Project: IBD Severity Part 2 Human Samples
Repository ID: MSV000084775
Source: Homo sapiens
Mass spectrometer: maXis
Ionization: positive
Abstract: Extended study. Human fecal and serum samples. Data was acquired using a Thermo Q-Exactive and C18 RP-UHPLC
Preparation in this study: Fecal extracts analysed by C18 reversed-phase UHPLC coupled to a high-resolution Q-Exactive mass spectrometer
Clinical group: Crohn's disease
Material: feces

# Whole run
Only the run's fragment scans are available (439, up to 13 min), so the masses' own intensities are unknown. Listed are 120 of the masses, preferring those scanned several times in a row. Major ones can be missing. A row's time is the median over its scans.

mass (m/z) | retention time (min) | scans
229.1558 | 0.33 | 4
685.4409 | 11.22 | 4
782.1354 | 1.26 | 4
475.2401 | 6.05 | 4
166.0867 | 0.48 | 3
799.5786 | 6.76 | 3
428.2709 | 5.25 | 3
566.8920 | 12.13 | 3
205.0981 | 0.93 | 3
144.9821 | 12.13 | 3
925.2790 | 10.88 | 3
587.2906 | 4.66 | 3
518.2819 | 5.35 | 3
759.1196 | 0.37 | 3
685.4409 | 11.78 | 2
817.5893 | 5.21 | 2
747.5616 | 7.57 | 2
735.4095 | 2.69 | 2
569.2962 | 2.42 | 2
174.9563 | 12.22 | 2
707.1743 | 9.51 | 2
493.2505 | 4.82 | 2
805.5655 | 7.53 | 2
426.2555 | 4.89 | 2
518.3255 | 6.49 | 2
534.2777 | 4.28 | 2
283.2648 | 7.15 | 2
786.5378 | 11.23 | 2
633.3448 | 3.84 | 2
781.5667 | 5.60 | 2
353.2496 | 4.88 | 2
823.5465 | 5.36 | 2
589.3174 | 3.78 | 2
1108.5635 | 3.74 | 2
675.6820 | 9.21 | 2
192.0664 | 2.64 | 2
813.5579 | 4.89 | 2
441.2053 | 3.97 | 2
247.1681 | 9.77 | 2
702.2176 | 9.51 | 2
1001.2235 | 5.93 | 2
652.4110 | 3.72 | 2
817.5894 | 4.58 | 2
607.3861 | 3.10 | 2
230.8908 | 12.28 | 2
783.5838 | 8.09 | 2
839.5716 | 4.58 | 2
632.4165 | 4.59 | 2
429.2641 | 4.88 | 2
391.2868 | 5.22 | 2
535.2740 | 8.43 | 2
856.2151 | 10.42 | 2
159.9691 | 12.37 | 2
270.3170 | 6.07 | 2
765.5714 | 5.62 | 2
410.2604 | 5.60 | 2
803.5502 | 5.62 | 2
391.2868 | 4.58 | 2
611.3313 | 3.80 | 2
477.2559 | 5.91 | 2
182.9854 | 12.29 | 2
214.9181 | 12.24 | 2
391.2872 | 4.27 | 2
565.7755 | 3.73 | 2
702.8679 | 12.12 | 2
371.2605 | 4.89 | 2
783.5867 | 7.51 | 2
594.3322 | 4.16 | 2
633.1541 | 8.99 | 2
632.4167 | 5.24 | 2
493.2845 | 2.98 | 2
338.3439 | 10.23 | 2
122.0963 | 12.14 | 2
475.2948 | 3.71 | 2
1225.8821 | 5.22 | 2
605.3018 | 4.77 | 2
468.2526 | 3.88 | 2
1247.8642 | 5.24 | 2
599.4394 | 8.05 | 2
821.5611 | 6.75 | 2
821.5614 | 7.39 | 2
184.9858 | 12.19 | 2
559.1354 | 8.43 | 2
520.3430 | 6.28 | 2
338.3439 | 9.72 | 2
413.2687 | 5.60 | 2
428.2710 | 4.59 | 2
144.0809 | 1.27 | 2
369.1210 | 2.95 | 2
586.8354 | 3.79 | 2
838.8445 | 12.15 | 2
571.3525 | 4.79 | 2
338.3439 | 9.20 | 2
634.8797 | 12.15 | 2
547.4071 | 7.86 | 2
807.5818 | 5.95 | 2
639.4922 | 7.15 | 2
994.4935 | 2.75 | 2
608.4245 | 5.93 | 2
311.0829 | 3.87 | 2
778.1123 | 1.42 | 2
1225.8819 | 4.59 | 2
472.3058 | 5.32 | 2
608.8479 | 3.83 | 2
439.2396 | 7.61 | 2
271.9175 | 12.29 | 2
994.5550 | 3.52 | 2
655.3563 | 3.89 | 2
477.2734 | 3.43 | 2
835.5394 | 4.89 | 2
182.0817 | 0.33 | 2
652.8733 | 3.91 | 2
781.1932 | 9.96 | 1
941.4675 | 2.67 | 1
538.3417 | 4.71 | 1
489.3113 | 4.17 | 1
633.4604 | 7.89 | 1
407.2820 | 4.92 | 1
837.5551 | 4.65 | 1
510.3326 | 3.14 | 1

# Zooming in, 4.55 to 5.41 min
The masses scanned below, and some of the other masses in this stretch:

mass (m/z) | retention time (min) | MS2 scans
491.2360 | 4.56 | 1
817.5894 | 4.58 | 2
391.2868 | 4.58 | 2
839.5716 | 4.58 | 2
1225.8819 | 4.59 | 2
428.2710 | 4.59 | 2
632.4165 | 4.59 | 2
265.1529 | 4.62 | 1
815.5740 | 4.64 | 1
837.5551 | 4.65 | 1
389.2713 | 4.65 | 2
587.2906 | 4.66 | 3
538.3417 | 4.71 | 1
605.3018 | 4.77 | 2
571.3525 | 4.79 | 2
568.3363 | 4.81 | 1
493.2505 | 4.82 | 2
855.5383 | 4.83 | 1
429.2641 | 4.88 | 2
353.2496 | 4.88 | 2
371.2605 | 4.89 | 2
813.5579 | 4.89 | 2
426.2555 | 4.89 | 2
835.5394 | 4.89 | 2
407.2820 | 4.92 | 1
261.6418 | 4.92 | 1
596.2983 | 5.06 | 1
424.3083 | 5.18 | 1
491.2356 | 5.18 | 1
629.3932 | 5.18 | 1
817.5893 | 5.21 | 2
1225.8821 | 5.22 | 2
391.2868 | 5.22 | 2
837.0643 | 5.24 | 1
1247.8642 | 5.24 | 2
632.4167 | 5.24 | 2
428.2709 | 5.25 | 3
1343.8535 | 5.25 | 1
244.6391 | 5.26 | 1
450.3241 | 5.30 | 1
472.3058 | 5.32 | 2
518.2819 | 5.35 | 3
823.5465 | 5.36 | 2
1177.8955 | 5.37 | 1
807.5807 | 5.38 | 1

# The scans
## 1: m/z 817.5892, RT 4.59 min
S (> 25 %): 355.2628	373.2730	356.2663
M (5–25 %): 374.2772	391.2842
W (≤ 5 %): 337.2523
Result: Composition C48H81O10+; not identified further. Confidence 1.00.
Peaks:
  337.2523 = C24H33O+
  355.2628 = C24H35O2+
  373.2730 = C24H37O3+
  391.2842 = C24H39O4+

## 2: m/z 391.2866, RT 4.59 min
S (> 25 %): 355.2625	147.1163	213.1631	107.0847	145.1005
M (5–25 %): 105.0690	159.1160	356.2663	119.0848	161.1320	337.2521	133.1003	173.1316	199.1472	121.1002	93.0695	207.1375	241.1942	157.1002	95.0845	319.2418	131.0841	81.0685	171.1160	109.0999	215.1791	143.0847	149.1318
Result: Composition C24H39O4+; not identified further. Confidence 1.00. Class: Steroids and steroid derivatives.
Peaks:
  81.0685 = C6H9+
  93.0695 = C7H9+
  95.0845 = C7H11+
  105.0690 = C8H9+
  107.0847 = C8H11+
  109.0999 = C8H13+
  119.0848 = C9H11+
  121.1002 = C9H13+
  131.0841 = C10H11+
  133.1003 = C10H13+
  143.0847 = C11H11+
  145.1005 = C11H13+
  147.1163 = C11H15+
  149.1318 = C11H17+
  157.1002 = C12H13+
  159.1160 = C12H15+
  161.1320 = C12H17+
  171.1160 = C13H15+
  173.1316 = C13H17+
  199.1472 = C15H19+ (C9H20O4 lost)
  207.1375 = C13H19O2+ (C11H20O2 lost)
  213.1631 = C16H21+ (C8H18O4 lost)
  215.1791 = C16H23+ (C8H16O4 lost)
  241.1942 = C18H25+ (C6H14O4 lost)
  319.2418 = C24H31+
  337.2521 = C24H33O+ (3 H2O lost)
  355.2625 = C24H35O2+ (2 H2O lost)

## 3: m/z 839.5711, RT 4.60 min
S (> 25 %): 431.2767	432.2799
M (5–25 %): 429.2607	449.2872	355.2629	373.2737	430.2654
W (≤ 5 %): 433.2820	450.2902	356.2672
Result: Composition C48H80NaO10+; not identified further. Confidence 1.00. Class: Steroids and steroid derivatives.
Peaks:
  355.2629 = C24H35O2+
  373.2737 = C24H37O3+

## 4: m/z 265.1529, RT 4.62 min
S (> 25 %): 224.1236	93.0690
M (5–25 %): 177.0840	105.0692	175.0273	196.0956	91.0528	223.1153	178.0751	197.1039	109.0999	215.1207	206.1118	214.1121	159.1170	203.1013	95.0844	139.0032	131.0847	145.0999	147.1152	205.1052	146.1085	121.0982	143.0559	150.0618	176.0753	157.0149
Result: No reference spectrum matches. No formula scored well. Fragments with one fitting formula: 145.0999 C11H13+, 131.0847 C10H11+, 109.0999 C8H13+, 105.0692 C8H9+, 95.0844 C7H11+, 93.0690 C7H9+.

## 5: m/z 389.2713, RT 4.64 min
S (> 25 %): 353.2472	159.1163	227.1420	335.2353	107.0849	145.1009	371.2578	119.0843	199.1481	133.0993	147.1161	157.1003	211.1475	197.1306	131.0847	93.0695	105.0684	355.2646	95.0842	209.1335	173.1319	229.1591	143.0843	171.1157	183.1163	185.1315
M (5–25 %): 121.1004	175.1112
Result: Composition C24H37O4+; not identified further. Confidence 1.00. Class: Steroids and steroid derivatives.
Peaks:
  93.0695 = C7H9+
  95.0842 = C7H11+
  105.0684 = C8H9+
  107.0849 = C8H11+
  119.0843 = C9H11+
  121.1004 = C9H13+
  131.0847 = C10H11+
  133.0993 = C10H13+
  143.0843 = C11H11+
  145.1009 = C11H13+
  147.1161 = C11H15+
  157.1003 = C12H13+
  159.1163 = C12H15+
  171.1157 = C13H15+
  173.1319 = C13H17+
  175.1112 = C12H15O+
  183.1163 = C14H15+
  185.1315 = C14H17+
  197.1306 = C15H17+ (C9H20O4 lost)
  199.1481 = C15H19+ (C9H18O4 lost)
  211.1475 = C16H19+ (C8H18O4 lost)
  227.1420 = C16H19O+ (C8H18O3 lost)
  335.2353 = C24H31O+ (3 H2O lost)
  353.2472 = C24H33O2+ (2 H2O lost)
  371.2578 = C24H35O3+ (H2O lost)

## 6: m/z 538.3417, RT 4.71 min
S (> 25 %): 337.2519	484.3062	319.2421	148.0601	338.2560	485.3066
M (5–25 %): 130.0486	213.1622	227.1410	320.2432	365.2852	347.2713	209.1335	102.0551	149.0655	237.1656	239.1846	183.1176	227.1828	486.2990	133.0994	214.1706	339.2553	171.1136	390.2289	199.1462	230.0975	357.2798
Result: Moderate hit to Glu-CA, C1(O)CC2C(C(O)CC3CC(O)CCC32C)C2CCC(C(C)CCC(=O)NC(CCC(=O)O)C(=O)O)C12C; C29H47NO8 as [M+H]+. The formula is firmer than the structure.
Peaks:
  102.0551 = C4H8NO2+
  130.0486 = C5H8NO3+
  133.0994 = C10H13+
  148.0601 = C5H10NO4+
  199.1462 = C15H19+
  213.1622 = C16H21+
  227.1410 = C16H19O+
  484.3062 = C29H42NO5+ (3 H2O lost)

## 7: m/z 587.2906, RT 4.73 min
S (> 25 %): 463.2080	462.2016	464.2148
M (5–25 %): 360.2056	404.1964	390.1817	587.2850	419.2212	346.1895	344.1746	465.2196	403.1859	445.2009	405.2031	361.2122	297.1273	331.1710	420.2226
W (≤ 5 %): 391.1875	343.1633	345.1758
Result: C33H39N4O6+; most likely C33H38N4O6 as [M+H]+. No structure assigned. Confidence 0.91. Class: Tetrapyrroles and derivatives.
Structure candidates for C33H38N4O6 [M+H]+, most likely first:
  C=CC1=C(C)C(=O)NC1=CC1=NC(=Cc2[nH]c(CC3NC(=O)C(CC)=C3C)c(C)c2CCC(=O)O)C(CCC(=O)O)=C1C (in silico): 12%
  other: 88%
Peaks:
  297.1273 = C22H17O+
  343.1633 = C19H23N2O4+
  344.1746 = C22H22N3O+
  346.1895 = C22H24N3O+
  360.2056 = C23H26N3O+
  390.1817 = C28H24NO+ (C5H15N3O5 lost)
  463.2080 = C28H31O6+ (C5H8N4 lost)
  464.2148 = C26H30N3O5+ (C7H9NO lost)
  587.2850 = C33H39N4O6+ (precursor)

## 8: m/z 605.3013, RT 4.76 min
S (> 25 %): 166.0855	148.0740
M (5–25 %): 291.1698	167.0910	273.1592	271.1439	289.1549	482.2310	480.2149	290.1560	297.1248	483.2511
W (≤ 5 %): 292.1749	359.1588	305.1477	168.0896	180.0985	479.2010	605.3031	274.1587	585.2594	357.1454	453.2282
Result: C33H41N4O7+; most likely C33H40N4O7 as [M+H]+. No structure assigned. Confidence 0.85.
Peaks:
  148.0740 = C9H10NO+
  166.0855 = C9H12NO2+
  271.1439 = C16H19N2O2+
  273.1592 = C16H21N2O2+
  291.1698 = C16H23N2O3+
  297.1248 = C22H17O+
  305.1477 = C16H21N2O4+
  359.1588 = C19H23N2O5+
  480.2149 = C31H30NO4+
  482.2310 = C31H32NO4+ (C2H9N3O3 lost)

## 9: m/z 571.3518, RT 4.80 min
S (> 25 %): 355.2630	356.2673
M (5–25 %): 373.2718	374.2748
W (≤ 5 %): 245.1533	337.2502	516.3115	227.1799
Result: Composition C30H51O10+; not identified further. Much of the strong signal is not assigned to this ion.

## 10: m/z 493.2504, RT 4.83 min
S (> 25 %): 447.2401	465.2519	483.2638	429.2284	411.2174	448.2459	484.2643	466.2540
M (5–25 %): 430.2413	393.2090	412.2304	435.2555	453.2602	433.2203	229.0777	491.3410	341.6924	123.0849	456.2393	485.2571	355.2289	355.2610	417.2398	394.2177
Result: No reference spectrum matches. No formula scored well. Neutral losses: CO to 465.2519, CH2O2 to 447.2401, CH2O2 + H2O to 429.2284.

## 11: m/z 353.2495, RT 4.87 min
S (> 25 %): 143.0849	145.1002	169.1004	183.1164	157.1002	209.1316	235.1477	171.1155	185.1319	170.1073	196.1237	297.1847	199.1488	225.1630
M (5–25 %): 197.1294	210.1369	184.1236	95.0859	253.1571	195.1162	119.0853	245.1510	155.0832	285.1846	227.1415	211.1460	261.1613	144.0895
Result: Composition C24H33O2+; not identified further. Possibly formed in the source. Confidence 1.00.
Peaks:
  95.0859 = C7H11+
  119.0853 = C9H11+
  143.0849 = C11H11+
  145.1002 = C11H13+
  157.1002 = C12H13+ (C12H20O2 lost)
  169.1004 = C13H13+ (C11H20O2 lost)
  170.1073 = C13H14+•
  171.1155 = C13H15+ (C11H18O2 lost)
  183.1164 = C14H15+ (C10H18O2 lost)
  184.1236 = C14H16+•
  185.1319 = C14H17+ (C10H16O2 lost)
  195.1162 = C15H15+ (C9H18O2 lost)
  196.1237 = C15H16+•
  209.1316 = C16H17+ (C8H16O2 lost)
  211.1460 = C16H19+ (C8H14O2 lost)
  225.1630 = C17H21+ (C7H12O2 lost)
  227.1415 = C16H19O+ (C8H14O lost)
  235.1477 = C18H19+ (C6H14O2 lost)
  245.1510 = C16H21O2+ (C8H12 lost)
  253.1571 = C18H21O+ (C6H12O lost)
  285.1846 = C19H25O2+ (C5H8 lost)
  297.1847 = C20H25O2+ (C4H8 lost)

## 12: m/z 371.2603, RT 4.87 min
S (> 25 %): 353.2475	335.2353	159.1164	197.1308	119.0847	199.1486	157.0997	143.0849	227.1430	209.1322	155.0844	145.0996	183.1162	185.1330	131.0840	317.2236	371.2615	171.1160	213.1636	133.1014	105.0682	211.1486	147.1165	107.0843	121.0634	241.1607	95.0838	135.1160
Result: Ion formula probably C24H35O3+. Possibly formed in the source. Confidence 0.71.
Peaks:
  95.0838 = C7H11+
  105.0682 = C8H9+
  107.0843 = C8H11+
  119.0847 = C9H11+
  121.0634 = C8H9O+
  131.0840 = C10H11+
  133.1014 = C10H13+
  135.1160 = C10H15+
  143.0849 = C11H11+
  145.0996 = C11H13+
  147.1165 = C11H15+
  155.0844 = C12H11+
  157.0997 = C12H13+
  159.1164 = C12H15+
  171.1160 = C13H15+
  183.1162 = C14H15+ (C10H20O3 lost)
  197.1308 = C15H17+ (C9H18O3 lost)
  209.1322 = C16H17+ (C8H18O3 lost)
  213.1636 = C16H21+ (C8H14O3 lost)
  227.1430 = C16H19O+ (C8H16O2 lost)
  317.2236 = C24H29+ (3 H2O lost)
  335.2353 = C24H31O+ (2 H2O lost)
  353.2475 = C24H33O2+ (H2O lost)

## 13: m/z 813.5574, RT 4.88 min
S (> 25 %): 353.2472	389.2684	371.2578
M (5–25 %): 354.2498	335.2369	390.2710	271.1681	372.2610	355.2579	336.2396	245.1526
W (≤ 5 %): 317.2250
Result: Composition C48H77O10+; not identified further. Confidence 1.00.
Peaks:
  245.1526 = C16H21O2+
  271.1681 = C18H23O2+
  317.2250 = C24H29+
  335.2369 = C24H31O+
  353.2472 = C24H33O2+
  371.2578 = C24H35O3+
  389.2684 = C24H37O4+

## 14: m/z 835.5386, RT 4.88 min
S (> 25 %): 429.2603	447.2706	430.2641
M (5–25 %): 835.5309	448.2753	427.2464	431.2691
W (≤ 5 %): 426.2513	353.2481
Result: Composition C48H76NaO10+; not identified further. Confidence 0.97.
Peaks:
  427.2464 = C26H35O5+
  835.5309 = C48H76NaO10+ (precursor)

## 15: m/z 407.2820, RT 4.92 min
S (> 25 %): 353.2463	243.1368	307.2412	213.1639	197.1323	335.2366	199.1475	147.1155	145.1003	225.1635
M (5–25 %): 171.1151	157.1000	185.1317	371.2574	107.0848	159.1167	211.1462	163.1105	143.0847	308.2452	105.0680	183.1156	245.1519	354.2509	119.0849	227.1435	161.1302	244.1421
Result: Neutral formula C24H38O5 ([M+H]+); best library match 3-alpha-7-beta-12-keto, SMILES CC(CCC(=O)O)C1CCC2C3C(O)CC4CC(O)CCC4(C)C3CC(=O)C12C.
Peaks:
  107.0848 = C8H11+
  119.0849 = C9H11+
  143.0847 = C11H11+
  145.1003 = C11H13+
  147.1155 = C11H15+
  157.1000 = C12H13+
  159.1167 = C12H15+
  163.1105 = C11H15O+
  171.1151 = C13H15+
  183.1156 = C14H15+
  185.1317 = C14H17+
  197.1323 = C15H17+
  199.1475 = C15H19+
  211.1462 = C16H19+
  213.1639 = C16H21+ (C8H18O5 lost)
  245.1519 = C16H21O2+ (C8H18O3 lost)
  307.2412 = C23H31+
  335.2366 = C24H31O+
  353.2463 = C24H33O2+ (3 H2O lost)
  371.2574 = C24H35O3+ (2 H2O lost)

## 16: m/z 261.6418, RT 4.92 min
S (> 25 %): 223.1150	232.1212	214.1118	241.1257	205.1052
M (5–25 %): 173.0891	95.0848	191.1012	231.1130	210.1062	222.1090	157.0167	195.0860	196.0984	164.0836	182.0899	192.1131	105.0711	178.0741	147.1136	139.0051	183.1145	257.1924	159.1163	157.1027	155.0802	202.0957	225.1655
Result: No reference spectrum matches. No formula scored well.

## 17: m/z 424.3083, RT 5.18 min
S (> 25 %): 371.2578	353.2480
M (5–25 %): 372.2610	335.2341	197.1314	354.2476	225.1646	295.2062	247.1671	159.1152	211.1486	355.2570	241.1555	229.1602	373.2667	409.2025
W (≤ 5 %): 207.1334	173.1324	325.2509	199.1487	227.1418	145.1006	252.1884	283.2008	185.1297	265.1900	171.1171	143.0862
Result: Likely 3-Dehydrocholic acid, CC(CCC(=O)O)C1CCC2C3C(O)CC4CC(=O)CCC4(C)C3CC(O)C12C or a close isomer (C24H38O5, [M+NH4]+). Confidence 0.84. Class: Steroids and steroid derivatives.
Structure candidates for C24H38O5 [M+NH4]+, most likely first:
  3-Dehydrocholic acid, CC(CCC(=O)O)C1CCC2C3C(O)CC4CC(=O)CCC4(C)C3CC(O)C12C: 37%
  other: 63%
Peaks:
  145.1006 = C11H13+
  159.1152 = C12H15+
  173.1324 = C13H17+
  197.1314 = C15H17+
  227.1418 = C16H19O+
  247.1671 = C16H23O2+ (C8H19NO3 lost)
  325.2509 = C23H33O+
  335.2341 = C24H31O+
  371.2578 = C24H35O3+ (2 H2O + NH3 lost)

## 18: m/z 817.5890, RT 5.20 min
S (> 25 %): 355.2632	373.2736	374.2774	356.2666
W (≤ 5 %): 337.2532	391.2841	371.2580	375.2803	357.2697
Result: Composition C48H81O10+; not identified further. Confidence 1.00. Class: Steroids and steroid derivatives.
Peaks:
  355.2632 = C24H35O2+
  373.2736 = C24H37O3+

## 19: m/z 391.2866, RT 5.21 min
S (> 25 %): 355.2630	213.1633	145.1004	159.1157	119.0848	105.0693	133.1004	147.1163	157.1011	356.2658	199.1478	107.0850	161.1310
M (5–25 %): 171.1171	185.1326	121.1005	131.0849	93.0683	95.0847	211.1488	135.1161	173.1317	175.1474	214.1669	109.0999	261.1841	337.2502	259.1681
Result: C24H39O4+; most likely C24H38O4 as [M+H]+. No structure assigned. Confidence 0.79. Class: Steroids and steroid derivatives.
Structure candidates, most likely first:
  CC(CCC(=O)O)C1CCC2C3CC(=O)C4CC(O)CCC4(C)C3CCC12C as [M+H]+: 16%
  3beta,7beta-Dihydroxychol-5-en-24-oic Acid, CC(CCC(=O)O)C1CCC2C3C(O)C=C4CC(O)CCC4(C)C3CCC12C as [M+H]+: 6%
  Muricholic acid, CC(CCC(=O)O)C1CCC2C3C(O)C(O)C4CC(O)CCC4(C)C3CCC12C as [M+H-H2O]+: 4%
  12alpha-hydroxy-3-oxo-5beta-cholan-24-oate, CC(CCC(=O)O)C1CCC2C3CCC4CC(=O)CCC4(C)C3CC(O)C12C as [M+H]+: 4%
  other: 70%
Peaks:
  93.0683 = C7H9+
  95.0847 = C7H11+
  105.0693 = C8H9+
  107.0850 = C8H11+
  109.0999 = C8H13+
  119.0848 = C9H11+
  121.1005 = C9H13+
  131.0849 = C10H11+
  133.1004 = C10H13+
  135.1161 = C10H15+
  145.1004 = C11H13+
  147.1163 = C11H15+
  157.1011 = C12H13+
  159.1157 = C12H15+
  161.1310 = C12H17+
  173.1317 = C13H17+
  175.1474 = C13H19+
  185.1326 = C14H17+
  199.1478 = C15H19+ (C9H20O4 lost)
  213.1633 = C16H21+ (C8H18O4 lost)
  259.1681 = C17H23O2+ (C7H16O2 lost)
  261.1841 = C17H25O2+ (C7H14O2 lost)
  337.2502 = C24H33O+ (3 H2O lost)
  355.2630 = C24H35O2+ (2 H2O lost)

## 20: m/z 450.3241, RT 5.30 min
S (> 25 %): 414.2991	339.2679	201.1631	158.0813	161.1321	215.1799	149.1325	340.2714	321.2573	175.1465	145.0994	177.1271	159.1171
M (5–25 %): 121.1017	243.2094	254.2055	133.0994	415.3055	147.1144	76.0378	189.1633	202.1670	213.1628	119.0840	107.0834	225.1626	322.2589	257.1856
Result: [M+H]+ of C26H43NO5: glycodeoxycholic acid, CC(CCC(=O)NCC(=O)O)C1CCC2C3CCC4CC(O)CCC4(C)C3CC(O)C12C, or an isomer much like it. Confidence 0.97.
Structure candidates for C26H43NO5 [M+H]+, most likely first:
  glycodeoxycholic acid, CC(CCC(=O)NCC(=O)O)C1CCC2C3CCC4CC(O)CCC4(C)C3CC(O)C12C: 47%
  Glycoursodeoxycholic acid, CC(CCC(=O)NCC(=O)O)C1CCC2C3C(O)CC4CC(O)CCC4(C)C3CCC12C: 11%
  Glycohyodeoxycholic acid, CC(CCC(=O)NCC(=O)O)C1CCC2C3CC(O)C4CC(O)CCC4(C)C3CCC12C: 5%
  other: 37%
Peaks:
  76.0378 = C2H6NO2+
  119.0840 = C9H11+
  133.0994 = C10H13+
  145.0994 = C11H13+
  149.1325 = C11H17+
  158.0813 = C7H12NO3+
  161.1321 = C12H17+
  175.1465 = C13H19+
  177.1271 = C12H17O+
  189.1633 = C14H21+
  201.1631 = C15H21+
  213.1628 = C16H21+
  225.1626 = C17H21+
  243.2094 = C18H27+
  321.2573 = C24H33+
  339.2679 = C24H35O+
  414.2991 = C26H40NO3+ (2 H2O lost)
  415.3055 = C26H41NO3+•

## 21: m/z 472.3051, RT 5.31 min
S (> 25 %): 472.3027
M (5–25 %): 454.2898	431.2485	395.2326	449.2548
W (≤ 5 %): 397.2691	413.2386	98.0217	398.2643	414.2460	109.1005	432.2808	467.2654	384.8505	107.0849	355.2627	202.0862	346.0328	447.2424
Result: Elutes with scan 20, and the two masses fit one molecule, C26H43NO5, as [M+H]+ there and [M+Na]+ here. So this ion is probably C26H43NNaO5+.
Structure candidates for C26H43NO5 [M+Na]+, most likely first:
  glycodeoxycholic acid, CC(CCC(=O)NCC(=O)O)C1CCC2C3CCC4CC(O)CCC4(C)C3CC(O)C12C: 14%
  Glycohyodeoxycholic acid, CC(CCC(=O)NCC(=O)O)C1CCC2C3CC(O)C4CC(O)CCC4(C)C3CCC12C: 5%
  other: 81%
Peaks:
  98.0217 = C2H5NNaO2+
  107.0849 = C8H11+
  109.1005 = C8H13+
  202.0862 = C12H12NO2+
  355.2627 = C24H35O2+
  397.2691 = C24H38NaO3+ (C2H5NO2 lost)
  432.2808 = C24H41NaO5+•
  454.2898 = C26H41NNaO4+ (H2O lost)
  472.3027 = C26H43NNaO5+ (precursor)

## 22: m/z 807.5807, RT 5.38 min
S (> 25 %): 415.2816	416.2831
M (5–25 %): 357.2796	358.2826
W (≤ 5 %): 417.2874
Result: Composition C48H80NaO8+; not identified further. This scan alone may not settle the call. Confidence 0.95.

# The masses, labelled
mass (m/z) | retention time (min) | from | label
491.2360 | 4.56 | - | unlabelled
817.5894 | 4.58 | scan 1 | C48H81O10+
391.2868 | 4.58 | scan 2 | C24H39O4+
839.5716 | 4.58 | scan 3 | C48H80NaO10+
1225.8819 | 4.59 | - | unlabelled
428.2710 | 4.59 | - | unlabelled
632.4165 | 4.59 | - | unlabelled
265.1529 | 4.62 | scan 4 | unlabelled
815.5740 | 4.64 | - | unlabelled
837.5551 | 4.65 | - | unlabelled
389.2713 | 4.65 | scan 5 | C24H37O4+
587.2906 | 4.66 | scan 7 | probably C33H38N4O6 [M+H]+
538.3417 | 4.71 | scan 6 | tentatively Glu-CA or an isomer, C29H47NO8 [M+H]+
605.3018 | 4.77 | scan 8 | probably C33H40N4O7 [M+H]+
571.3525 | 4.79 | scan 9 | probably C30H51O10+ (the spectrum may be mixed)
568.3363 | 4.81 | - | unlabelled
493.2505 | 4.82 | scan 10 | unlabelled
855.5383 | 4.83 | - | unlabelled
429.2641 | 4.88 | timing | probably [M+Na]+ of the molecule that gives 407.2820 (putatively 3-alpha-7-beta-12-keto)
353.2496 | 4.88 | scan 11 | C24H33O2+
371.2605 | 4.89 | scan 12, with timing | probably [M+H-2H2O]+ of the molecule that gives 407.2820 (putatively 3-alpha-7-beta-12-keto)
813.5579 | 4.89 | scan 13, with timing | probably [2M+H]+ of the molecule that gives 407.2820 (putatively 3-alpha-7-beta-12-keto)
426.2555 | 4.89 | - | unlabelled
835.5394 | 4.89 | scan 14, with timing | probably [2M+Na]+ of the molecule that gives 407.2820 (putatively 3-alpha-7-beta-12-keto)
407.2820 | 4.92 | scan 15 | putatively 3-alpha-7-beta-12-keto, C24H38O5 [M+H]+
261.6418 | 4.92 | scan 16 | unlabelled
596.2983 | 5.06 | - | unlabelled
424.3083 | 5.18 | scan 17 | likely 3-Dehydrocholic acid or an isomer, C24H38O5 [M+NH4]+
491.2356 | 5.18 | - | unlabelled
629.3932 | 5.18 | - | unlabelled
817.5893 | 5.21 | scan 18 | C48H81O10+
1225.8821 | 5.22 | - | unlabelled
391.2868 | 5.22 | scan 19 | probably C24H38O4 [M+H]+
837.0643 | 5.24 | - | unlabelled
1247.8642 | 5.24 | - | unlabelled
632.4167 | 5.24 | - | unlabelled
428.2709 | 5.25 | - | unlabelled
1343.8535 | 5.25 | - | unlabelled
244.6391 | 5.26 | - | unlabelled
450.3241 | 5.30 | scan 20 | glycodeoxycholic acid or an isomer, C26H43NO5 [M+H]+
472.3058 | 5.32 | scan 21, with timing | probably [M+Na]+ of the molecule that gives 450.3241 (glycodeoxycholic acid or an isomer)
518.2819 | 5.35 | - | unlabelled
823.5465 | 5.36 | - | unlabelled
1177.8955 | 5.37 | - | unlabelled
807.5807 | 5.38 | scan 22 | probably C48H80NaO8+

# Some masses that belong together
- At 4.92 min, 5 masses probably come from one molecule, putatively 3-alpha-7-beta-12-keto (C24H38O5): 407.2820 [M+H]+, 429.2641 [M+Na]+, 371.2605 [M+H-2H2O]+, 813.5579 [2M+H]+ and 835.5394 [2M+Na]+.
- At 5.30 min, 2 masses probably come from one molecule, glycodeoxycholic acid or an isomer (C26H43NO5): 450.3241 [M+H]+ and 472.3058 [M+Na]+.